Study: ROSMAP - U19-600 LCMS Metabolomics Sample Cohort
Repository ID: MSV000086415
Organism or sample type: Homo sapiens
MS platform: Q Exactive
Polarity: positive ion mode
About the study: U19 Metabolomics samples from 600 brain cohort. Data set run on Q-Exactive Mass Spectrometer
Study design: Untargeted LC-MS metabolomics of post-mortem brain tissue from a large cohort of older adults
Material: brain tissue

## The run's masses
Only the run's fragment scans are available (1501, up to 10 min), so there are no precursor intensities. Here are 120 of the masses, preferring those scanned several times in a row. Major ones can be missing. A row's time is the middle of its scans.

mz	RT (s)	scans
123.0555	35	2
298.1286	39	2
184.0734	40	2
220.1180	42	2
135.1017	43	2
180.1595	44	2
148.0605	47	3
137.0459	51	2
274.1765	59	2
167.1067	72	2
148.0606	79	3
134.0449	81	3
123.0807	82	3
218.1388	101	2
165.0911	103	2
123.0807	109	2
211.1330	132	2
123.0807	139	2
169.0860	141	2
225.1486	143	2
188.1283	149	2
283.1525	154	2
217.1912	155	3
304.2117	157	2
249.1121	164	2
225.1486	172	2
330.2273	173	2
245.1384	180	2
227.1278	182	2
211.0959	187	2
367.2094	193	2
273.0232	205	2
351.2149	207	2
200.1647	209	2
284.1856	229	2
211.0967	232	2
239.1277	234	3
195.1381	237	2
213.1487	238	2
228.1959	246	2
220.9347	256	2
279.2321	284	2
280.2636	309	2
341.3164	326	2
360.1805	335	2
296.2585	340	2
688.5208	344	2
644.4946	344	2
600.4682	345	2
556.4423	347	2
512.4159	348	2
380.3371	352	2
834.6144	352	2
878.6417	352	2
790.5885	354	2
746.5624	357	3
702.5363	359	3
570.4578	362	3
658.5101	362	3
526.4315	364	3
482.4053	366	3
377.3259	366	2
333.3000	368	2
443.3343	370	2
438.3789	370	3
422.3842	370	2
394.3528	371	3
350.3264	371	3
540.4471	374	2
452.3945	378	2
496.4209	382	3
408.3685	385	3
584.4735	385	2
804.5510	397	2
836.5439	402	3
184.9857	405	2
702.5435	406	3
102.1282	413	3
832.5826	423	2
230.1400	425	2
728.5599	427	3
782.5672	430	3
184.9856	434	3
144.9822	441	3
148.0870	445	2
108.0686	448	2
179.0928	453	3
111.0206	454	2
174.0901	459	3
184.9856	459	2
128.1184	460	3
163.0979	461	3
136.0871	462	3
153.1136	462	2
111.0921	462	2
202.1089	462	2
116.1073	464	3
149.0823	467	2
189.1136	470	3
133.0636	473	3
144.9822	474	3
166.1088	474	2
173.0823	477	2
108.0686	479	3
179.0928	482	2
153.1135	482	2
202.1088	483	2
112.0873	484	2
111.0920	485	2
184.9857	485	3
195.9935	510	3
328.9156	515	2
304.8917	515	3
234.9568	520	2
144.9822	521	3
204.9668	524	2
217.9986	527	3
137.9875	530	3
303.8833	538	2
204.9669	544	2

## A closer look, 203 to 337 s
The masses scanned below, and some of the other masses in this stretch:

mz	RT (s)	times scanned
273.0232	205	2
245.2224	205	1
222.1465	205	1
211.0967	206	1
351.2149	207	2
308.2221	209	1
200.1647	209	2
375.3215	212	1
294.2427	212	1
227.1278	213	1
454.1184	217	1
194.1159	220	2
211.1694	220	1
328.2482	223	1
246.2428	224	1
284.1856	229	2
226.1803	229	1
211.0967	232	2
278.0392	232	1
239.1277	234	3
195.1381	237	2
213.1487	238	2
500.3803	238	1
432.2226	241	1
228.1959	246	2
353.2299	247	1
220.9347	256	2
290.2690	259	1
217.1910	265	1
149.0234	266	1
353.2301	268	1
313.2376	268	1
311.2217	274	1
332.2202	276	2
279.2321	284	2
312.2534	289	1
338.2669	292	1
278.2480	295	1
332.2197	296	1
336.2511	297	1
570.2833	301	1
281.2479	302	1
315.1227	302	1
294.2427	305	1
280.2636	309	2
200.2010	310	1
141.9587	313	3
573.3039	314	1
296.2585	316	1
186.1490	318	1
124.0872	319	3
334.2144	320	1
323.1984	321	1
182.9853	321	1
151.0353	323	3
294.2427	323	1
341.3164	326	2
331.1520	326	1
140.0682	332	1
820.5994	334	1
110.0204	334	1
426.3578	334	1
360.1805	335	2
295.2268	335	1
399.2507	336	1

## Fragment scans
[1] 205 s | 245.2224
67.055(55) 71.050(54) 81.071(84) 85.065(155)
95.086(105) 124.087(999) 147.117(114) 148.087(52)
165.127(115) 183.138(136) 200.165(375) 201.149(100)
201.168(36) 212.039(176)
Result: Mass differences fit C2H7N to 200.165. Low-mass fragments fit 85.065 C5H9O+, 71.050 C4H7O+.

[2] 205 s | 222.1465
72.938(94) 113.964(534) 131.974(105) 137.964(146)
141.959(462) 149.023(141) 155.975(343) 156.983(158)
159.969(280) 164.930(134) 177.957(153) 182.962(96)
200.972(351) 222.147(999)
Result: Ion formula C11H21NNaO2+; adduct and structure open. Another ion of the same compound would help confirm this. Much of the strong signal is not assigned to this ion.

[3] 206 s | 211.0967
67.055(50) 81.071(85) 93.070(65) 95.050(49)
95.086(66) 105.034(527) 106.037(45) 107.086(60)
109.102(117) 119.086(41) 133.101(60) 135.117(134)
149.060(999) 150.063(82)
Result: [M+H]+ of C11H14O4; best candidate, uncertain: 2-(2-Hydroxyethoxy)ethyl benzoate, O=C(OCCOCCO)c1ccccc1. Estimated probability 0.65.
Chance of each structure for C11H14O4 [M+H]+:
  2-(2-Hydroxyethoxy)ethyl benzoate, O=C(OCCOCCO)c1ccccc1: 0.65
  not listed: 0.35
Peak assignments:
  m/z 149.060 C9H9O2+ (C2H6O2 lost)
  m/z 133.101 C10H13+ (CH2O4 lost)
  m/z 119.086 C9H11+ (C2H4O4 lost)
  m/z 109.102 C8H13+ (C3H2O4 lost)
  m/z 107.086 C8H11+ (C3H4O4 lost)
  m/z 105.034 C7H5O+ (C4H10O3 lost)
  m/z 95.086 C7H11+ (C4H4O4 lost)
  m/z 95.050 C6H7O+ (C5H8O3 lost)
  m/z 93.070 C7H9+ (C4H6O4 lost)
  m/z 81.071 C6H9+ (C5H6O4 lost)
  m/z 67.055 C5H7+ (C6H8O4 lost)

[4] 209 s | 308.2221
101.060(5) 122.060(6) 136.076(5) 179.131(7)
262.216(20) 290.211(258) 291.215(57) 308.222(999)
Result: Ion formula C18H30NO3+; adduct and structure open.

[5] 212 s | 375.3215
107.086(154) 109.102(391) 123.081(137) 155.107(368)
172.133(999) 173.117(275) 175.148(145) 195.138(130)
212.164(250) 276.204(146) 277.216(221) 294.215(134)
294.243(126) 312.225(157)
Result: Low-mass fragments fit 173.117 C9H17O3+, 172.133 C9H18NO2+, 123.081 C8H11O+, 109.102 C8H13+, 107.086 C8H11+.

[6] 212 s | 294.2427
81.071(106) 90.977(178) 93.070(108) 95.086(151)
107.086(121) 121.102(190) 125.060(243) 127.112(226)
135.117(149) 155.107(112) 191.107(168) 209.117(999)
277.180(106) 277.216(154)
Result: Ion C18H32NO2+, likely [M+NH4]+ of C18H28O2; structure open. Estimated probability 0.72.
Peak assignments:
  m/z 277.216 C18H29O2+ (NH3 lost)
  m/z 155.107 C9H15O2+ (C9H17N lost)
  m/z 135.117 C10H15+ (C8H17NO2 lost)
  m/z 127.112 C8H15O+ (C10H17NO lost)
  m/z 125.060 C7H9O2+ (C11H23N lost)
  m/z 121.102 C9H13+ (C9H19NO2 lost)
  m/z 107.086 C8H11+ (C10H21NO2 lost)
  m/z 95.086 C7H11+ (C11H21NO2 lost)
  m/z 93.070 C7H9+
  m/z 81.071 C6H9+

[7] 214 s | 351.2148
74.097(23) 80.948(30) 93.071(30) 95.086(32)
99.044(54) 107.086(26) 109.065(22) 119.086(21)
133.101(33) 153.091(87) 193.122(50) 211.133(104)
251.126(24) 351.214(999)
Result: Best ion formula, uncertain: C18H32NaO5+. Estimated probability 0.54.
Peak assignments:
  m/z 351.214 C18H32NaO5+ precursor
  m/z 251.126 C12H20NaO4+ (C6H12O lost)
  m/z 211.133 C12H19O3+ (C6H13NaO2 lost)
  m/z 193.122 C12H17O2+
  m/z 153.091 C9H13O2+ (C9H19NaO3 lost)
  m/z 133.101 C10H13+
  m/z 119.086 C9H11+
  m/z 109.065 C7H9O+
  m/z 107.086 C8H11+
  m/z 99.044 C5H7O2+
  m/z 95.086 C7H11+
  m/z 93.071 C7H9+

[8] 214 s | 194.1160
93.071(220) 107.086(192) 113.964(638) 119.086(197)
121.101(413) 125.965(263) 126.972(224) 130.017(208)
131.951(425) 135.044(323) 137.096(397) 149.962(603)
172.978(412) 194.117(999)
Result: Reads as inorganic or metal-containing ion. This scan alone may not settle the call. Estimated probability 0.78.

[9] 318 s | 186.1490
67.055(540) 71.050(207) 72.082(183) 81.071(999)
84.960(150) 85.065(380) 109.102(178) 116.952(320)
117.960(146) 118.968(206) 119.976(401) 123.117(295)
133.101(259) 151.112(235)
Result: Ion C10H20NO2+, likely [M+NH4]+ of C10H16O2; structure open. Estimated probability 0.77.
Peak assignments:
  m/z 151.112 C10H15O+ (H2O + NH3 lost)
  m/z 133.101 C10H13+ (2 H2O + NH3 lost)
  m/z 123.117 C9H15+ (CH5NO2 lost)
  m/z 109.102 C8H13+ (C2H7NO2 lost)
  m/z 85.065 C5H9O+ (C5H11NO lost)
  m/z 81.071 C6H9+ (C4H11NO2 lost)
  m/z 71.050 C4H7O+ (C6H13NO lost)
  m/z 67.055 C5H7+ (C5H13NO2 lost)

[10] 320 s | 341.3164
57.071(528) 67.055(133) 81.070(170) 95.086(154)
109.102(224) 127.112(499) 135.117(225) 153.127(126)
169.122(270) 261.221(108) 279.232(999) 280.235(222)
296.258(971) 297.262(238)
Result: Best ion formula, uncertain: C20H41N2O2+. Estimated probability 0.69.
Peak assignments:
  m/z 296.258 C18H34NO2+ (C2H7N lost)
  m/z 169.122 C10H17O2+ (C10H24N2 lost)
  m/z 153.127 C10H17O+ (C10H24N2O lost)
  m/z 135.117 C10H15+
  m/z 127.112 C8H15O+
  m/z 109.102 C8H13+
  m/z 95.086 C7H11+
  m/z 81.070 C6H9+
  m/z 67.055 C5H7+
  m/z 57.071 C4H9+

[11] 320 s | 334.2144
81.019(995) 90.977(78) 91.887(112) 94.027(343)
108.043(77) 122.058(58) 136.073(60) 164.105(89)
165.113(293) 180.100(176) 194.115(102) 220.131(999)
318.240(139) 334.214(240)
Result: Best ion formula, uncertain: C18H33KNO2+. Another ion of the same compound would help confirm this. Much of the strong signal is not assigned to this ion.

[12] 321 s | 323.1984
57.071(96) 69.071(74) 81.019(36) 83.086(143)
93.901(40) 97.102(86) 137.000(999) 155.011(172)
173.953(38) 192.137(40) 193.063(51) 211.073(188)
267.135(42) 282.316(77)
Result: [M+H]+ of C15H31O5P; best candidate, uncertain: butyl 3-dibutoxyphosphorylpropanoate, CCCCOC(=O)CCP(=O)(OCCCC)OCCCC. Estimated probability 0.69. Class: Organic phosphonic acids and derivatives.
Chance of each structure for C15H31O5P [M+H]+:
  butyl 3-dibutoxyphosphorylpropanoate, CCCCOC(=O)CCP(=O)(OCCCC)OCCCC: 0.69
  not listed: 0.31
Peak assignments:
  m/z 211.073 C7H16O5P+ (C8H16 lost)
  m/z 193.063 C7H14O4P+ (C8H18O lost)
  m/z 155.011 C3H8O5P+ (C12H24 lost)
  m/z 137.000 C3H6O4P+ (C12H26O lost)
  m/z 97.102 C7H13+
  m/z 83.086 C6H11+
  m/z 69.071 C5H9+
  m/z 57.071 C4H9+

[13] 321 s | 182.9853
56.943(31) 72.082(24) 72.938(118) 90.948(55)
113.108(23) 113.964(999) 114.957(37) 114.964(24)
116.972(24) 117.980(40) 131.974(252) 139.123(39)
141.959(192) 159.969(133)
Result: Reads as inorganic or metal-containing ion. Estimated probability 0.80.

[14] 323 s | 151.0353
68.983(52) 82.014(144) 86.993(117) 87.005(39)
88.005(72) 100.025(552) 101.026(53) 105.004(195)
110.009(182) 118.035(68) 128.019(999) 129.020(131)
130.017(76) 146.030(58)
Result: Likely magnesium adduct ion: MgC5H7N2O2+. Estimated probability 0.79.

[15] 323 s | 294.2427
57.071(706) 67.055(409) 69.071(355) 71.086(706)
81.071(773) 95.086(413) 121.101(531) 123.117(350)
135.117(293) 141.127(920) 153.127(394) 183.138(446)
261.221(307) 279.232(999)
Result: Best ion formula, uncertain: C18H32NO2+. Estimated probability 0.88.
Peak assignments:
  m/z 183.138 C11H19O2+ (C7H13N lost)
  m/z 153.127 C10H17O+ (C8H15NO lost)
  m/z 141.127 C9H17O+ (C9H15NO lost)
  m/z 135.117 C10H15+ (C8H17NO2 lost)
  m/z 123.117 C9H15+ (C9H17NO2 lost)
  m/z 121.101 C9H13+ (C9H19NO2 lost)
  m/z 95.086 C7H11+ (C11H21NO2 lost)
  m/z 81.071 C6H9+
  m/z 71.086 C5H11+
  m/z 69.071 C5H9+
  m/z 67.055 C5H7+
  m/z 57.071 C4H9+

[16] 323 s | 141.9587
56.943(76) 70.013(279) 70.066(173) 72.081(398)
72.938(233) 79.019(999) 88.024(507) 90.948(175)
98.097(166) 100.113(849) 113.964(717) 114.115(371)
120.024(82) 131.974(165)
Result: Likely iron adduct ion: FeC3H4NO2+. This scan alone may not settle the call. Estimated probability 0.95.

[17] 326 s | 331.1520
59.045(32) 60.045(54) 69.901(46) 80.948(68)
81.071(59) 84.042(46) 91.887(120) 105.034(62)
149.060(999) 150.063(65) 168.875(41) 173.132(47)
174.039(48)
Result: [M+Na]+ of C17H24O5; best candidate, uncertain: 2-(2-hexanoyloxyethoxy)ethyl benzoate, CCCCCC(=O)OCCOCCOC(=O)c1ccccc1. Another ion of the same compound would help confirm this. Estimated probability 0.57.
Peak assignments:
  m/z 173.132 C13H17+ (C4H7NaO5 lost)
  m/z 149.060 C9H9O2+ (C8H15NaO3 lost)
  m/z 105.034 C7H5O+
  m/z 81.071 C6H9+

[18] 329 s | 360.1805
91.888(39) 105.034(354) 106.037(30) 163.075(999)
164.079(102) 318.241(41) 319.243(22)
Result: Likely Di(propylene glycol) dibenzoate, CC(COCC(C)OC(=O)c1ccccc1)OC(=O)c1ccccc1 or a close isomer (C20H22O5, [M+NH4]+). Estimated probability 0.72. Class: Benzene and substituted derivatives. This scan alone may not settle the call.
Chance of each structure for C20H22O5 [M+NH4]+:
  Di(propylene glycol) dibenzoate, CC(COCC(C)OC(=O)c1ccccc1)OC(=O)c1ccccc1: 0.25
  2-(2-benzoyloxypropoxy)propyl benzoate, CC(COC(=O)c1ccccc1)OCC(C)OC(=O)c1ccccc1: 0.11
  2-(1-benzoyloxypropan-2-yloxy)propyl benzoate, CC(COC(=O)c1ccccc1)OC(C)COC(=O)c1ccccc1: 0.04
  3-(3-benzoyloxypropoxy)propyl benzoate, O=C(OCCCOCCCOC(=O)c1ccccc1)c1ccccc1: 0.04
  not listed: 0.56
Peak assignments:
  m/z 163.075 C10H11O2+ (C10H15NO3 lost)
  m/z 105.034 C7H5O+

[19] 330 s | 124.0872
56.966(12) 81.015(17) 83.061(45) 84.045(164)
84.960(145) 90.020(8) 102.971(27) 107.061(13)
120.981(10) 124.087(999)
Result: Ion formula C6H10N3+; adduct and structure open. This scan alone may not settle the call.

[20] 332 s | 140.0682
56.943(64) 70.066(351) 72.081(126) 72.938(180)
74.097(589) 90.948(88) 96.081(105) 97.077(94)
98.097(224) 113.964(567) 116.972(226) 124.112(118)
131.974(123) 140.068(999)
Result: Not annotated.

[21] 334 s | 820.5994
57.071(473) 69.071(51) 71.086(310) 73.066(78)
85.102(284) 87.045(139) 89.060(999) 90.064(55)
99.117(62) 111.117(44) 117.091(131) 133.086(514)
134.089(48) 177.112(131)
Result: Ion C40H86NO15+, likely [M+NH4]+ of C40H82O15; structure open. Estimated probability 0.87.
Peak assignments:
  m/z 177.112 C8H17O4+
  m/z 133.086 C6H13O3+
  m/z 117.091 C6H13O2+
  m/z 111.117 C8H15+
  m/z 99.117 C7H15+
  m/z 89.060 C4H9O2+
  m/z 87.045 C4H7O2+
  m/z 85.102 C6H13+
  m/z 73.066 C4H9O+
  m/z 71.086 C5H11+
  m/z 69.071 C5H9+
  m/z 57.071 C4H9+

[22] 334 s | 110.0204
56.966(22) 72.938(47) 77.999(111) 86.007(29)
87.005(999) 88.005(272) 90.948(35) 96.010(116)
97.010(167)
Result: Reads as inorganic or metal-containing ion. This scan alone may not settle the call. Estimated probability 0.89.

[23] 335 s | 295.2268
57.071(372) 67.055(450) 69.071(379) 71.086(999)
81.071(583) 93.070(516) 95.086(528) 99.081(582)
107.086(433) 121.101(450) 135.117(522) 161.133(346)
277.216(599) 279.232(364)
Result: Ion C18H31O3+, likely [M+H]+ of C18H30O3; structure open. Estimated probability 0.94.
Peak assignments:
  m/z 277.216 C18H29O2+ (H2O lost)
  m/z 161.133 C12H17+ (C6H14O3 lost)
  m/z 135.117 C10H15+ (C8H16O3 lost)
  m/z 121.101 C9H13+ (C9H18O3 lost)
  m/z 107.086 C8H11+ (C10H20O3 lost)
  m/z 99.081 C6H11O+ (C12H20O2 lost)
  m/z 95.086 C7H11+
  m/z 93.070 C7H9+
  m/z 81.071 C6H9+
  m/z 71.086 C5H11+
  m/z 69.071 C5H9+
  m/z 67.055 C5H7+
  m/z 57.071 C4H9+

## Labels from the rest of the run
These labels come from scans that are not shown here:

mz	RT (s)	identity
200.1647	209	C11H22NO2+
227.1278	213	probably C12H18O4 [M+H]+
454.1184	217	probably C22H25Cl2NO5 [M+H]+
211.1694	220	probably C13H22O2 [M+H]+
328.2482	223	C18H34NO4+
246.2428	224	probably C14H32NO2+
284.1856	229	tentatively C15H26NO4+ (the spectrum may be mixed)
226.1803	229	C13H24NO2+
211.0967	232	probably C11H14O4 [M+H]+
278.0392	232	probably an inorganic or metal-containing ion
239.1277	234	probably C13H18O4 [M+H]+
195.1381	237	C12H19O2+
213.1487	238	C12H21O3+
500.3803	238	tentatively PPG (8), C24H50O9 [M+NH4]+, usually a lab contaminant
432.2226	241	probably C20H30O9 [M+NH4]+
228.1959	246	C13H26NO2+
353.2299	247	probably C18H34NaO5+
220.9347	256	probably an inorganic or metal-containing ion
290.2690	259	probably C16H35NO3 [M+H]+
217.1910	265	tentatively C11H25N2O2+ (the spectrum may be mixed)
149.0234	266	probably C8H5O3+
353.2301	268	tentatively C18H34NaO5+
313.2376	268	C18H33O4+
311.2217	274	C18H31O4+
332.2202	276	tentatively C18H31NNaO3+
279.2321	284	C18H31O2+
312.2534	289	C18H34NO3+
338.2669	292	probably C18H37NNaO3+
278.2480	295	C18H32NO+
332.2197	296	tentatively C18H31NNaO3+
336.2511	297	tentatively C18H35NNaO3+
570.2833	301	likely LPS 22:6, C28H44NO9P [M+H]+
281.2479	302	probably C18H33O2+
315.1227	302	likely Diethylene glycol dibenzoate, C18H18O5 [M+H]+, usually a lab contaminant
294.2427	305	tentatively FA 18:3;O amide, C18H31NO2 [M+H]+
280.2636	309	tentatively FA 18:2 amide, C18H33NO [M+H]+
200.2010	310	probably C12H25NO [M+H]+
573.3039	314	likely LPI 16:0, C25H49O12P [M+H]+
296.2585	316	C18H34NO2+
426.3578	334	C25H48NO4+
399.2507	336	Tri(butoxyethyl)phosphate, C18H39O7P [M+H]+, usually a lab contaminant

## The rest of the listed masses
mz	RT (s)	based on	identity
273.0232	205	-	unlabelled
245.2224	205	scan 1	unlabelled
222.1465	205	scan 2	probably C11H21NNaO2+ (the spectrum may be mixed)
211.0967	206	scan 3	tentatively 2-(2-Hydroxyethoxy)ethyl benzoate, C11H14O4 [M+H]+, usually a lab contaminant
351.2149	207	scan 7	tentatively C18H32NaO5+
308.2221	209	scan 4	probably C18H30NO3+
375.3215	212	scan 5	unlabelled
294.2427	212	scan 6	probably C18H28O2 [M+NH4]+
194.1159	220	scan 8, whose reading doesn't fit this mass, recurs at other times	unlabelled (perhaps background, or a peak's tail)
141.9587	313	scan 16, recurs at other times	probably an iron adduct ion (perhaps background, or a peak's tail)
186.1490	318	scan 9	probably C10H16O2 [M+NH4]+
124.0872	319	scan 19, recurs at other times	probably C6H10N3+ (perhaps background, or a peak's tail)
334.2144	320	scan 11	tentatively C18H33KNO2+ (the spectrum may be mixed)
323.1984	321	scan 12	tentatively butyl 3-dibutoxyphosphorylpropanoate, C15H31O5P [M+H]+, usually a lab contaminant
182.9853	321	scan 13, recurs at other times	probably an inorganic or metal-containing ion (perhaps background, or a peak's tail)
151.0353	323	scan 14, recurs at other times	probably a magnesium adduct ion (perhaps background, or a peak's tail)
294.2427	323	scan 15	tentatively C18H32NO2+
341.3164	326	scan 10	tentatively C20H41N2O2+
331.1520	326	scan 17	tentatively 2-(2-hexanoyloxyethoxy)ethyl benzoate, C17H24O5 [M+Na]+, usually a lab contaminant
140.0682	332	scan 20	unlabelled
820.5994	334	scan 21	probably C40H82O15 [M+NH4]+
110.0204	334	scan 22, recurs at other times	probably an inorganic or metal-containing ion (perhaps background, or a peak's tail)
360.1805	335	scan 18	likely Di(propylene glycol) dibenzoate or an isomer, C20H22O5 [M+NH4]+, usually a lab contaminant
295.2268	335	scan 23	probably C18H30O3 [M+H]+